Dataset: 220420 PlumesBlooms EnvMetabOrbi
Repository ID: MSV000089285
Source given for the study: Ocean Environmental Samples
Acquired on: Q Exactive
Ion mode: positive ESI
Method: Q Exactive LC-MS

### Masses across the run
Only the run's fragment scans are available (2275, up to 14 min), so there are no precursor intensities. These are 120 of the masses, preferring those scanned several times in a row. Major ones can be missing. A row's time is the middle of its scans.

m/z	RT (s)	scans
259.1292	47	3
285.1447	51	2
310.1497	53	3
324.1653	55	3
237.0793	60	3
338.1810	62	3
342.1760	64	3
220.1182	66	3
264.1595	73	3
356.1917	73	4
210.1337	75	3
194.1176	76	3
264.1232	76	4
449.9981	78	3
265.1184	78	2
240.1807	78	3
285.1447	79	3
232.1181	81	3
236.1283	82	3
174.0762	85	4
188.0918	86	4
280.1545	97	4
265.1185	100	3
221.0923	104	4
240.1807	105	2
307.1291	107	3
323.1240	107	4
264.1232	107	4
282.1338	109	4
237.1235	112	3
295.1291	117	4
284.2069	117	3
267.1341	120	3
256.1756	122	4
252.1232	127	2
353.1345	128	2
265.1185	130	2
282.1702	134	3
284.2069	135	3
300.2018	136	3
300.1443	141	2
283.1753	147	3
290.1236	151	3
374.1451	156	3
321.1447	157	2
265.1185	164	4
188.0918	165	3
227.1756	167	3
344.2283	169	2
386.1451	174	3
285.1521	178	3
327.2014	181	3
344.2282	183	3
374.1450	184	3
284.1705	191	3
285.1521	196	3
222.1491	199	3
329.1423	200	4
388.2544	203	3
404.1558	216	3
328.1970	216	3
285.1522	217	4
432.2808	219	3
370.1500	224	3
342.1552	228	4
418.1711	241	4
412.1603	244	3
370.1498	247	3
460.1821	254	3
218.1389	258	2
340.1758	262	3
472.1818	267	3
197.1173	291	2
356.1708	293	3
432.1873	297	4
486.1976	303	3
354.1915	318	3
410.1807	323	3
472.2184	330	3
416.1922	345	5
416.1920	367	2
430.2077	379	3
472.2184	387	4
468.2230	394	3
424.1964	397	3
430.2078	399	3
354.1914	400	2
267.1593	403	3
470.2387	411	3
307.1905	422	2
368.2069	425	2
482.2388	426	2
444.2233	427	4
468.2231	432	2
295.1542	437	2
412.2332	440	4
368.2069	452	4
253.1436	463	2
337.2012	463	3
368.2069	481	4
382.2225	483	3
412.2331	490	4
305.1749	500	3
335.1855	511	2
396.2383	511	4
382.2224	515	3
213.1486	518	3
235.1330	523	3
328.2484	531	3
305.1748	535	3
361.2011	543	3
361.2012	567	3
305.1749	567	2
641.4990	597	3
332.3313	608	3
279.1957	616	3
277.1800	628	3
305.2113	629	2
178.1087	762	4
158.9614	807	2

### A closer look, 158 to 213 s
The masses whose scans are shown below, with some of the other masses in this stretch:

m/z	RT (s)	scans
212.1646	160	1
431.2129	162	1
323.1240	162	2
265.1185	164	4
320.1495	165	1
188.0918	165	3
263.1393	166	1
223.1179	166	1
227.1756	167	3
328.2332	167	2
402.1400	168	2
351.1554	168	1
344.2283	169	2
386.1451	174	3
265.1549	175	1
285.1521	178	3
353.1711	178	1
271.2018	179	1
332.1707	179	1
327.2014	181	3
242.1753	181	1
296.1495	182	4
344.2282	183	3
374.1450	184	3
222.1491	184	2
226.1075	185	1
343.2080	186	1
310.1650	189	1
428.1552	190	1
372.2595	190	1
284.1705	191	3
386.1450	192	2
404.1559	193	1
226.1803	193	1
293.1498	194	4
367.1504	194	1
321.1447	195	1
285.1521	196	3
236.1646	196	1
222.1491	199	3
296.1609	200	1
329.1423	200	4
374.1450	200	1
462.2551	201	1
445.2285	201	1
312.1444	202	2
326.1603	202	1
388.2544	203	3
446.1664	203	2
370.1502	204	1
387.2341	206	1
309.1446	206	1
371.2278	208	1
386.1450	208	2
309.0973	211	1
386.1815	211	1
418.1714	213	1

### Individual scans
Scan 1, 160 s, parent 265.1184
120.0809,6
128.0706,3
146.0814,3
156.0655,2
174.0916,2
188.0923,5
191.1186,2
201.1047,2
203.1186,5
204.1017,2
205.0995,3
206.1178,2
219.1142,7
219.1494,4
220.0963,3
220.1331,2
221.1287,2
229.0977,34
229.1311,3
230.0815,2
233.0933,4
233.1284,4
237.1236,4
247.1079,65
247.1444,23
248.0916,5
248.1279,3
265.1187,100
C13H17N2O4+; most likely C13H16N2O4 as [M+H]+. No structure assigned.
Peak assignments: 120.0809 C8H10N+ | 188.0923 C8H14NO4+ loss of C5H3N | 203.1186 C12H15N2O+ loss of CH2O3 | 220.0963 C12H14NO3+ loss of CH3NO | 229.0977 C13H13N2O2+ loss of 2 H2O | 237.1236 C12H17N2O3+ loss of CO | 247.1079 C13H15N2O3+ loss of H2O | 248.0916 C13H14NO4+ loss of NH3 | 265.1187 precursor

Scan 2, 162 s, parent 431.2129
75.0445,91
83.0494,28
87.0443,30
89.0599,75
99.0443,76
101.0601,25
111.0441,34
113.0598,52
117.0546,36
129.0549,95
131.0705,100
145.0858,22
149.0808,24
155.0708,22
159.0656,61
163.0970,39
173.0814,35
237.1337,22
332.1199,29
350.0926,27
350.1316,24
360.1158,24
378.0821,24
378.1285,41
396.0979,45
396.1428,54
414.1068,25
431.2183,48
Fragments with one fitting formula: 173.0814 C8H13O4+, 163.0970 C7H15O4+, 159.0656 C7H11O4+, 155.0708 C8H11O3+, 149.0808 C6H13O4+, 131.0705 C6H11O3+, 129.0549 C6H9O3+, 117.0546 C5H9O3+, 113.0598 C6H9O2+, 111.0441 C6H7O2+, 101.0601 C5H9O2+, 99.0443 C5H7O2+, 89.0599 C4H9O2+, 87.0443 C4H7O2+, 83.0494 C5H7O+, 75.0445 C3H7O2+. Commonly read as 89.0599 (polyethylene glycol unit), though other structures fit. No confident formula. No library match.

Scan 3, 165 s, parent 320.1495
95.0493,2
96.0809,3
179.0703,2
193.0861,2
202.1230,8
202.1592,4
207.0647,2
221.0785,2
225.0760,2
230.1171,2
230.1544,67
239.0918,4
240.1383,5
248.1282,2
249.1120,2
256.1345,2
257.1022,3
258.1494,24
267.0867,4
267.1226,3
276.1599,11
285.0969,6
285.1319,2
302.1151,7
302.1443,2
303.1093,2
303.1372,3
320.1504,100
C17H22NO5+; most likely C17H21NO5 as [M+H]+. No structure assigned.
Peak assignments: 96.0809 C6H10N+ | 202.1230 C13H16NO+ | 202.1592 C14H20N+ | 230.1544 C15H20NO+ loss of C2H2O4 | 239.0918 C12H15O5+ loss of C5H7N | 240.1383 C16H18NO+ loss of CH4O4 | 258.1494 C16H20NO2+ loss of CH2O3 | 276.1599 C16H22NO3+ loss of CO2 | 302.1151 C17H18O5+• | 320.1504 precursor

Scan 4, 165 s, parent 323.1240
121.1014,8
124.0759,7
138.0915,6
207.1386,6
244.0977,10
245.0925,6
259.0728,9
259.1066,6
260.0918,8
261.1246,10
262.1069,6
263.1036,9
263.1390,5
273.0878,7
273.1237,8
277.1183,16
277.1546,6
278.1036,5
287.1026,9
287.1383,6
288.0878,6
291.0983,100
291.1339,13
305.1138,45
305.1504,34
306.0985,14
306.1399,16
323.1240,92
Tentative composition C15H19N2O6+.
Peak assignments: 121.1014 C9H13+ | 124.0759 C7H10NO+ | 138.0915 C8H12NO+ | 207.1386 C13H19O2+ | 244.0977 C14H14NO3+ loss of CH5NO3 | 245.0925 C13H13N2O3+ loss of C2H6O3 | 260.0918 C14H14NO4+ loss of CH5NO2 | 261.1246 C14H17N2O3+ loss of CH2O3 | 262.1069 C14H16NO4+ loss of CH3NO2 | 263.1036 C13H15N2O4+ loss of C2H4O2 | 273.0878 C14H13N2O4+ | 277.1183 C14H17N2O4+ loss of CH2O2 | 278.1036 C14H16NO5+ loss of CH3NO | 287.1026 C15H15N2O4+ loss of 2 H2O | 288.0878 C15H14NO5+ loss of H2O + NH3 | 291.0983 C14H15N2O5+ loss of CH4O | 305.1138 C15H17N2O5+ loss of H2O | 323.1240 precursor

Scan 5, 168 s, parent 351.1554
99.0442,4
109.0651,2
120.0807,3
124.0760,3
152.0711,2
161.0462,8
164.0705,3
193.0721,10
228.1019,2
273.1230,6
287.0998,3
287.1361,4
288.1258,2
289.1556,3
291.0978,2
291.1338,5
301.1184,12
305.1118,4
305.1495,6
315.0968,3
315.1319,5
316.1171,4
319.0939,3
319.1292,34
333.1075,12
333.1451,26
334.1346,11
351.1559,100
C17H23N2O6+; most likely C17H22N2O6 as [M+H]+. No structure assigned.
Candidates for C17H22N2O6 [M+H]+, with the chance of each: NC1C2C(CC(=O)O)OCC=C3CN4CCC1(C(=O)C(=O)O)C4CC32, p=0.12 | other, p=0.88
Peak assignments: 99.0442 C5H7O2+ | 109.0651 C7H9O+ | 120.0807 C8H10N+ | 124.0760 C7H10NO+ | 152.0711 C8H10NO2+ | 164.0705 C9H10NO2+ | 228.1019 C14H14NO2+ | 273.1230 C15H17N2O3+ loss of C2H6O3 | 287.1361 C13H21NO6+• | 289.1556 C16H21N2O3+ loss of CH2O3 | 291.0978 C14H15N2O5+ loss of C3H8O | 291.1338 C15H19N2O4+ loss of C2H4O2 | 301.1184 C16H17N2O4+ | 305.1495 C16H21N2O4+ loss of CH2O2 | 319.1292 C16H19N2O5+ loss of CH4O | 333.1451 C17H21N2O5+ loss of H2O | 351.1559 precursor

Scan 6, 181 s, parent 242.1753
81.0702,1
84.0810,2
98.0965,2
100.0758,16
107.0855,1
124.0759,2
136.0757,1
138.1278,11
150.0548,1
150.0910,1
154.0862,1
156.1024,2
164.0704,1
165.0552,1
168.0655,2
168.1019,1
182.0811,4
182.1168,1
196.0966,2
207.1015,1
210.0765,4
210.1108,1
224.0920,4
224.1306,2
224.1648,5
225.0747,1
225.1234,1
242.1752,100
C13H24NO3+; most likely C13H23NO3 as [M+H]+. No structure assigned.
Peak assignments: 81.0702 C6H9+ | 84.0810 C5H10N+ | 98.0965 C6H12N+ | 100.0758 C5H10NO+ | 107.0855 C8H11+ | 124.0759 C7H10NO+ | 138.1278 C9H16N+ | 154.0862 C8H12NO2+ loss of C5H12O | 156.1024 C8H14NO2+ loss of C5H10O | 168.1019 C9H14NO2+ loss of C4H10O | 182.1168 C10H16NO2+ loss of C3H8O | 224.1648 C13H22NO2+ loss of H2O | 242.1752 precursor

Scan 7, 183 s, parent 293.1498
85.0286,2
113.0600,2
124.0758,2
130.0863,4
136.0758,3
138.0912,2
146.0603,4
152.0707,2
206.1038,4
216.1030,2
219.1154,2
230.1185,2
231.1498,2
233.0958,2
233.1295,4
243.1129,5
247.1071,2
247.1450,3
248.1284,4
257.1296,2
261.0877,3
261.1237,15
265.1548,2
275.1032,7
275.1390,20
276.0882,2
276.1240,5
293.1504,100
Tentative composition C15H21N2O4+.
Peak assignments: 85.0286 C4H5O2+ | 113.0600 C6H9O2+ | 124.0758 C7H10NO+ | 130.0863 C6H12NO2+ | 136.0758 C8H10NO+ | 138.0912 C8H12NO+ | 146.0603 C9H8NO+ | 152.0707 C8H10NO2+ | 216.1030 C13H14NO2+ loss of C2H7NO2 | 230.1185 C14H16NO2+ loss of CH5NO2 | 231.1498 C14H19N2O+ loss of CH2O3 | 233.1295 C13H17N2O2+ loss of C2H4O2 | 243.1129 C14H15N2O2+ | 247.1071 C13H15N2O3+ loss of C2H6O | 247.1450 C14H19N2O2+ loss of CH2O2 | 248.1284 C14H18NO3+ loss of CH3NO | 257.1296 C15H17N2O2+ loss of 2 H2O | 261.1237 C14H17N2O3+ loss of CH4O | 265.1548 C14H21N2O3+ loss of CO | 275.1390 C15H19N2O3+ loss of H2O | 276.1240 C15H18NO4+ loss of NH3 | 293.1504 precursor

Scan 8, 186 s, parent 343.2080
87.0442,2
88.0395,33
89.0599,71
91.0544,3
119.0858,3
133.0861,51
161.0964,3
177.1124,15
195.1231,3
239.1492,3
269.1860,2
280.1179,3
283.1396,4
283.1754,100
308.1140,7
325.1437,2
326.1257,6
[M+NH4]+ of C13H27NO8; best candidate, uncertain: NC(=O)OCCOCCOCCOCCOCCOCCO. Likely class: Carboxylic acids and derivatives.
Candidates for C13H27NO8 [M+NH4]+, with the chance of each: NC(=O)OCCOCCOCCOCCOCCOCCO, p=0.60 | other, p=0.40
Peak assignments: 88.0395 C3H6NO2+ | 89.0599 C4H9O2+ | 177.1124 C8H17O4+ | 283.1754 C12H27O7+ loss of CH4N2O

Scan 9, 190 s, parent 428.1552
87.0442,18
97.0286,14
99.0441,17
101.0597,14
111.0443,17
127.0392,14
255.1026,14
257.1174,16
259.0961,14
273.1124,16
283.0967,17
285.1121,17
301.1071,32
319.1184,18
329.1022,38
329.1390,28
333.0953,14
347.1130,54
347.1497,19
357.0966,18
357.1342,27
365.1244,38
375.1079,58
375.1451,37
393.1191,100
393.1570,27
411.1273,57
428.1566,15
C19H26NO10+; most likely C19H22O10 as [M+NH4]+. No structure assigned.
Peak assignments: 87.0442 C4H7O2+ | 97.0286 C5H5O2+ | 99.0441 C5H7O2+ | 101.0597 C5H9O2+ | 111.0443 C6H7O2+ | 127.0392 C6H7O3+ | 255.1026 C16H15O3+ | 257.1174 C16H17O3+ | 259.0961 C15H15O4+ | 273.1124 C16H17O4+ | 283.0967 C17H15O4+ | 285.1121 C17H17O4+ | 301.1071 C17H17O5+ | 319.1184 C17H19O6+ | 329.1022 C18H17O6+ | 347.1130 C18H19O7+ | 357.0966 C19H17O7+ | 365.1244 C18H21O8+ loss of CH5NO2 | 375.1079 C19H19O8+ loss of 2 H2O + NH3 | 393.1191 C19H21O9+ loss of H2O + NH3 | 428.1566 precursor

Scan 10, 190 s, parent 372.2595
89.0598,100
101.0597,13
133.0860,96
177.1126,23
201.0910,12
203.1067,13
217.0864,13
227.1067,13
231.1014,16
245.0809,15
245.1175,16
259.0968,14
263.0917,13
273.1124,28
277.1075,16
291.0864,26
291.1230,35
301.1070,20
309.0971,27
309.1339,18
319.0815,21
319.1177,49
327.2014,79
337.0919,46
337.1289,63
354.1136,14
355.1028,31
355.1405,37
Tentative composition C16H38NO8+. A better scan would help confirm this. Some main peaks are unassigned, so the spectrum may be mixed.

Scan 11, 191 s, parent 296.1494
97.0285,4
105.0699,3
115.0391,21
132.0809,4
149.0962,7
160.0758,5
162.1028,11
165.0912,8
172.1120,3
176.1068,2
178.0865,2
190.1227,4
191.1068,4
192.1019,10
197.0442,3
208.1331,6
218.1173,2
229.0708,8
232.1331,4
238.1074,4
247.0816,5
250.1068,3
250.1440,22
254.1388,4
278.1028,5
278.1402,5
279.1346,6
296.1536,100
Precursor loses H2O to 278.1402, C2H2O to 254.1388, CH2O2 to 250.1440, CH2O2 + H2O to 232.1331. Fragments with one fitting formula: 172.1120 C12H14N+, 165.0912 C10H13O2+, 162.1028 C9H12N3+, 149.0962 C10H13O+, 132.0809 C9H10N+, 115.0391 C5H7O3+, 105.0699 C8H9+, 97.0285 C5H5O2+. No confident formula. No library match.

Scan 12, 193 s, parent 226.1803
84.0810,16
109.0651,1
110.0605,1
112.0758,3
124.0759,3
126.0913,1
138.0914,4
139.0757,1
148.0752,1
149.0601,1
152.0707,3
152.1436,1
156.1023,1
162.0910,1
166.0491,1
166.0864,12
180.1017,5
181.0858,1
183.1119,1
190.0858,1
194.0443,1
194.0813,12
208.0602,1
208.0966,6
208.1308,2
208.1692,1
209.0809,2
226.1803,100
Tentative composition C13H24NO2+. The call may need more than this one scan.

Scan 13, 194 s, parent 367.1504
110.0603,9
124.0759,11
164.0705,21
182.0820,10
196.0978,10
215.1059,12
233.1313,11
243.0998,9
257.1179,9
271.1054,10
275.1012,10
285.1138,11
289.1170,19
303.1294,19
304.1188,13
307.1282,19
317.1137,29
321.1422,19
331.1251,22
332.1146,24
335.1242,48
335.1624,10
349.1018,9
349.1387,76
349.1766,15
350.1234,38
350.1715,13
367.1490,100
Ion formula C17H23N2O7+; adduct and structure open.
Peak assignments: 110.0603 C6H8NO+ | 124.0759 C7H10NO+ | 164.0705 C9H10NO2+ | 182.0820 C9H12NO3+ | 196.0978 C10H14NO3+ | 215.1059 C14H15O2+ | 257.1179 C16H17O3+ | 271.1054 C12H17NO6+• | 275.1012 C11H17NO7+• | 304.1188 C16H18NO5+ loss of CH5NO2 | 307.1282 C15H19N2O5+ loss of C2H4O2 | 317.1137 C16H17N2O5+ | 335.1242 C16H19N2O6+ loss of CH4O | 350.1234 C17H20NO7+ loss of NH3 | 367.1490 precursor

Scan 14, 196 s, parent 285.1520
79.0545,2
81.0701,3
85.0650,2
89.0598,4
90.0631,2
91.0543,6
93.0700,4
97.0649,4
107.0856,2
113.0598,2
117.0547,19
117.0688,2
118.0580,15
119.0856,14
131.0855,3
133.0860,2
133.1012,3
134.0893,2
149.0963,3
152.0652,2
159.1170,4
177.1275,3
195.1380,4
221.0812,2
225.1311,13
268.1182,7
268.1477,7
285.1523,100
Tentative composition C15H25O3S+. A better scan would help confirm this.
Peak assignments: 79.0545 C6H7+ | 81.0701 C6H9+ | 85.0650 C5H9O+ | 91.0543 C7H7+ | 93.0700 C7H9+ | 97.0649 C6H9O+ | 107.0856 C8H11+ | 113.0598 C6H9O2+ | 117.0547 C5H9O3+ | 119.0856 C9H11+ | 131.0855 C10H11+ | 149.0963 C10H13O+ | 152.0652 C9H12S+• | 159.1170 C12H15+ | 177.1275 C12H17O+ | 195.1380 C12H19O2+ loss of C3H6OS | 225.1311 C13H21OS+ loss of C2H4O2 | 285.1523 precursor

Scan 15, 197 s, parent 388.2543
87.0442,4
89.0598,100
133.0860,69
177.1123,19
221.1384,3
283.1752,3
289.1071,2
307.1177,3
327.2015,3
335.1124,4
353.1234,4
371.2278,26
[M+NH4]+ of C16H34O9, probably Octaethylene glycol, OCCOCCOCCOCCOCCOCCOCCOCCO. Likely class: Organooxygen compounds.
Candidates for C16H34O9 [M+NH4]+, with the chance of each: Octaethylene glycol, OCCOCCOCCOCCOCCOCCOCCOCCO, p=0.90 | other, p=0.10
Peak assignments: 87.0442 C4H7O2+ | 89.0598 C4H9O2+ from *CCOCCO | 177.1123 C8H17O4+ from *CCOCCOCCOCCO | 371.2278 C16H35O9+ loss of NH3

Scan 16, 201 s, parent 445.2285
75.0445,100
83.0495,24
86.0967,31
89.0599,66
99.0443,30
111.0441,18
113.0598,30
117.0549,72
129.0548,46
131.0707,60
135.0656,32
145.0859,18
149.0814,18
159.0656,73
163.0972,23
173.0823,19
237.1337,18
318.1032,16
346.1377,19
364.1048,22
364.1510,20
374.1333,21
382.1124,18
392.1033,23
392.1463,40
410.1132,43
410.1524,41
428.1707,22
Fragments with one fitting formula: 173.0823 C9H9N4+, 159.0656 C7H11O4+, 149.0814 C6H13O4+, 135.0656 C5H11O4+, 131.0707 C6H11O3+, 129.0548 C6H9O3+, 117.0549 C5H9O3+, 113.0598 C6H9O2+, 111.0441 C6H7O2+, 99.0443 C5H7O2+, 89.0599 C4H9O2+, 86.0967 C5H12N+, 83.0495 C5H7O+, 75.0445 C3H7O2+. Commonly read as 89.0599 (polyethylene glycol unit), 86.0967 (leucine or isoleucine immonium), though other structures fit. No confident formula. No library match.

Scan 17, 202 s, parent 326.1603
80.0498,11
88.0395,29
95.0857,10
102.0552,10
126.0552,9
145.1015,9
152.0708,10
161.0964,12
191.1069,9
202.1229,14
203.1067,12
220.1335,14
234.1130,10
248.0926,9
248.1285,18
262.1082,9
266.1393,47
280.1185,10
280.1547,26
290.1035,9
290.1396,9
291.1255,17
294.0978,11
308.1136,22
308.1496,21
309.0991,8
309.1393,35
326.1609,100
C16H24NO6+; most likely C16H23NO6 as [M+H]+. No structure assigned.
Peak assignments: 80.0498 C5H6N+ | 88.0395 C3H6NO2+ | 95.0857 C7H11+ | 102.0552 C4H8NO2+ | 126.0552 C6H8NO2+ | 152.0708 C8H10NO2+ | 161.0964 C11H13O+ | 191.1069 C12H15O2+ | 202.1229 C13H16NO+ | 203.1067 C13H15O2+ | 220.1335 C13H18NO2+ | 234.1130 C13H16NO3+ loss of C3H8O3 | 248.0926 C13H14NO4+ | 248.1285 C14H18NO3+ loss of C2H6O3 | 262.1082 C14H16NO4+ | 266.1393 C14H20NO4+ loss of C2H4O2 | 280.1185 C14H18NO5+ loss of C2H6O | 280.1547 C15H22NO4+ loss of CH2O2 | 290.1396 C16H20NO4+ loss of 2 H2O | 308.1496 C16H22NO5+ loss of H2O | 326.1609 precursor

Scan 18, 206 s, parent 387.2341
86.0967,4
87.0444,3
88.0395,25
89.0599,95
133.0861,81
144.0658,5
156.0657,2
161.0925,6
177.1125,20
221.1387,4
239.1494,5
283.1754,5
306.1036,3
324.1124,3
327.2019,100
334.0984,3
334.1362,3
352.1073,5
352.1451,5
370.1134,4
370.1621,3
C15H35N2O9+; most likely C15H31NO9 as [M+NH4]+. No structure assigned.
Candidates for C15H31NO9 [M+NH4]+, with the chance of each: NC(=O)OCCOCCOCCOCCOCCOCCOCCO (in silico), p=0.20 | other, p=0.80
Peak assignments: 86.0967 C5H12N+ | 88.0395 C3H6NO2+ | 89.0599 C4H9O2+ | 144.0658 C6H10NO3+ | 161.0925 C6H13N2O3+ | 177.1125 C8H17O4+ | 221.1387 C10H21O5+ | 239.1494 C10H23O6+ | 283.1754 C12H27O7+ | 327.2019 C14H31O8+ loss of CH4N2O

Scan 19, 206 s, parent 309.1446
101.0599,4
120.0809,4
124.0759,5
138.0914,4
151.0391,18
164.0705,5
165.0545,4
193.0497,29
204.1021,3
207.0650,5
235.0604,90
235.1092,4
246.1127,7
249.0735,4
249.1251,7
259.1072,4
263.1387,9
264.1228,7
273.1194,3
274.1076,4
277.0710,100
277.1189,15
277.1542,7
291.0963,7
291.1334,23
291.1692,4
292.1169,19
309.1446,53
Ion formula C15H21N2O5+; adduct and structure open.
Peak assignments: 101.0599 C5H9O2+ | 124.0759 C7H10NO+ | 151.0391 C8H7O3+ | 164.0705 C9H10NO2+ | 165.0545 C9H9O3+ | 193.0497 C10H9O4+ | 207.0650 C11H11O4+ | 235.0604 C12H11O5+ loss of C3H10N2 | 246.1127 C14H16NO3+ loss of CH5NO2 | 263.1387 C14H19N2O3+ loss of CH2O2 | 264.1228 C14H18NO4+ loss of CH3NO | 274.1076 C15H16NO4+ loss of H2O + NH3 | 277.1189 C14H17N2O4+ loss of CH4O | 291.1334 C15H19N2O4+ loss of H2O | 309.1446 precursor

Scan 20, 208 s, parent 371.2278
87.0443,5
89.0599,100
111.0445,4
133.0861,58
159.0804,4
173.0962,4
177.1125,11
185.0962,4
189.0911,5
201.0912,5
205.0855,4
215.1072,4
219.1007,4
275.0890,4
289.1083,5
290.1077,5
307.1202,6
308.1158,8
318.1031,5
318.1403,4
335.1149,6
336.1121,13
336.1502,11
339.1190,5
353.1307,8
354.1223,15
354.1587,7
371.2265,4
[M+H]+ of C16H34O9; best candidate, uncertain: Octaethylene glycol, OCCOCCOCCOCCOCCOCCOCCOCCO.
Candidates for C16H34O9 [M+H]+, with the chance of each: Octaethylene glycol, OCCOCCOCCOCCOCCOCCOCCOCCO, p=0.64 | other, p=0.36
Peak assignments: 87.0443 C4H7O2+ | 89.0599 C4H9O2+ | 111.0445 C6H7O2+ | 159.0804 C11H11O+ | 173.0962 C12H13O+ | 177.1125 C8H17O4+ | 185.0962 C13H13O+ | 189.0911 C12H13O2+ | 201.0912 C13H13O2+ | 371.2265 precursor

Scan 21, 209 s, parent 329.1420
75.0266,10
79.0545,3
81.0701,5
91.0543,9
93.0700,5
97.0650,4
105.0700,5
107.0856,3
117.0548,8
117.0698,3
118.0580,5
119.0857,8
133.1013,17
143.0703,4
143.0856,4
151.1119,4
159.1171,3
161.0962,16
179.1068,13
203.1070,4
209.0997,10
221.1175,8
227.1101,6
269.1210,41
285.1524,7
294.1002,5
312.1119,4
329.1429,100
Precursor loses CO2 to 285.1524, C2H4O2 to 269.1210. Tentative formulas, best first: C16H25O5S+ 0.80. If C16H25O5S+: fragment formulas: 285.1524 C15H25O3S+, 269.1210 C14H21O3S+, 227.1101 C12H19O2S+, 221.1175 C13H17O3+, 209.0997 C12H17OS+, 203.1070 C13H15O2+, 179.1068 C11H15O2+, 161.0962 C11H13O+, 159.1171 C12H15+, 151.1119 C10H15O+, 143.0856 C11H11+, 143.0703 C7H11O3+, 119.0857 C9H11+, 117.0698 C9H9+, 117.0548 C5H9O3+, 107.0856 C8H11+, 105.0700 C8H9+, 97.0650 C6H9O+, 93.0700 C7H9+, 91.0543 C7H7+, 81.0701 C6H9+, 79.0545 C6H7+, 75.0266 C3H7S+. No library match.

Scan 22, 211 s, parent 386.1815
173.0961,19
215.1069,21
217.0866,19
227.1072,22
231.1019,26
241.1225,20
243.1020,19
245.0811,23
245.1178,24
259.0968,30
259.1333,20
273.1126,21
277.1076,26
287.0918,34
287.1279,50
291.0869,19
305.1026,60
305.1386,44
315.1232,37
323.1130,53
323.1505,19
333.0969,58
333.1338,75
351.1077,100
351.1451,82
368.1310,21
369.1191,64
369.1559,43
C18H28NO8+; most likely C18H24O8 as [M+NH4]+. No structure assigned.
Peak assignments: 173.0961 C12H13O+ | 227.1072 C15H15O2+ | 241.1225 C16H17O2+ | 243.1020 C15H15O3+ | 245.1178 C15H17O3+ | 259.0968 C15H15O4+ | 259.1333 C16H19O3+ | 273.1126 C16H17O4+ | 277.1076 C15H17O5+ | 287.0918 C16H15O5+ | 287.1279 C17H19O4+ | 291.0869 C15H15O6+ | 305.1026 C16H17O6+ | 305.1386 C17H21O5+ | 315.1232 C18H19O5+ | 323.1130 C16H19O7+ | 333.1338 C18H21O6+ loss of 2 H2O + NH3 | 351.1451 C18H23O7+ loss of H2O + NH3

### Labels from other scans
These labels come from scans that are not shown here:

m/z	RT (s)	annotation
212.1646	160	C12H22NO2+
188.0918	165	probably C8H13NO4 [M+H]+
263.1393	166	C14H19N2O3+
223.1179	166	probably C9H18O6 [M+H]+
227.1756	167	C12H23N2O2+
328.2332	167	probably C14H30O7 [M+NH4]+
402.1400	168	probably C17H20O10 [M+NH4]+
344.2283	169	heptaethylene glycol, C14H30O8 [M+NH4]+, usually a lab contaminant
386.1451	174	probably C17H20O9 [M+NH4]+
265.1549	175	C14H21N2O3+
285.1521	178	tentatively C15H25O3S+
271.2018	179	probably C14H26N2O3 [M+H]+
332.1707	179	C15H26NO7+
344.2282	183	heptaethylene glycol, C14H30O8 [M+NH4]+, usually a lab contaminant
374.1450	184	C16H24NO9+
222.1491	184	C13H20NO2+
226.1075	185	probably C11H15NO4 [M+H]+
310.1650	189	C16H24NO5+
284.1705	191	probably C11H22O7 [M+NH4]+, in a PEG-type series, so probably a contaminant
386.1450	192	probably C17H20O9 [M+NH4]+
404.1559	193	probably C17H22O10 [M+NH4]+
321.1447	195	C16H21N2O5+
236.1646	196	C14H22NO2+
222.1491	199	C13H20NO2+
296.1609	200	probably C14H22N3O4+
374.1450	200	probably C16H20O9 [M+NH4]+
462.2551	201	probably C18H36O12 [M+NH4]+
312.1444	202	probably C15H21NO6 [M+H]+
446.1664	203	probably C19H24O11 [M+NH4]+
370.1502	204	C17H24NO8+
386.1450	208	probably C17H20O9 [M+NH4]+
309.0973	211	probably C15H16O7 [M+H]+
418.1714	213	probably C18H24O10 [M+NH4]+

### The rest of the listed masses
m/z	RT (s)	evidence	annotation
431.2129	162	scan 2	unknown
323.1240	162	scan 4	tentatively C15H19N2O6+
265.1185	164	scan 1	probably C13H16N2O4 [M+H]+
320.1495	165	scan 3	probably C17H21NO5 [M+H]+
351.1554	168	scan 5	probably C17H22N2O6 [M+H]+
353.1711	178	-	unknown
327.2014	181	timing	probably [M+H]+ of the molecule that gives 344.2282 (heptaethylene glycol), usually a lab contaminant
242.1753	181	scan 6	probably C13H23NO3 [M+H]+
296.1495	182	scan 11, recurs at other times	unknown (perhaps background, or a peak's tail)
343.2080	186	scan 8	tentatively NC(=O)OCCOCCOCCOCCOCCOCCO, C13H27NO8 [M+NH4]+, usually a lab contaminant
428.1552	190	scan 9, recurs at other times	probably C19H22O10 [M+NH4]+ (perhaps background, or a peak's tail)
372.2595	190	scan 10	tentatively C16H38NO8+ (the spectrum may be mixed)
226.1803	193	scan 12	tentatively C13H24NO2+
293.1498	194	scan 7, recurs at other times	tentatively C15H21N2O4+ (perhaps background, or a peak's tail)
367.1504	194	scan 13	C17H23N2O7+
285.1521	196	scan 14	tentatively C15H25O3S+
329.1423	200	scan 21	unknown
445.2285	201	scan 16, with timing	probably [M+H]+ of the molecule that gives 462.2551 (C18H36O12)
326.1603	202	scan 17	probably C16H23NO6 [M+H]+
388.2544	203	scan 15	likely Octaethylene glycol, C16H34O9 [M+NH4]+, usually a lab contaminant
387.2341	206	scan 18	probably C15H31NO9 [M+NH4]+
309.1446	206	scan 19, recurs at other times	C15H21N2O5+ (perhaps background, or a peak's tail)
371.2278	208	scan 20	tentatively Octaethylene glycol, C16H34O9 [M+H]+, usually a lab contaminant
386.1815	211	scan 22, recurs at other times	probably C18H24O8 [M+NH4]+ (perhaps background, or a peak's tail)

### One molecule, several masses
- At 183 s, 2 masses probably come from one molecule, heptaethylene glycol (C14H30O8), usually a lab contaminant: 344.2282 [M+NH4]+ and 327.2014 [M+H]+.
- At 201 s, 2 masses probably come from one molecule, C18H36O12: 462.2551 [M+NH4]+ and 445.2285 [M+H]+.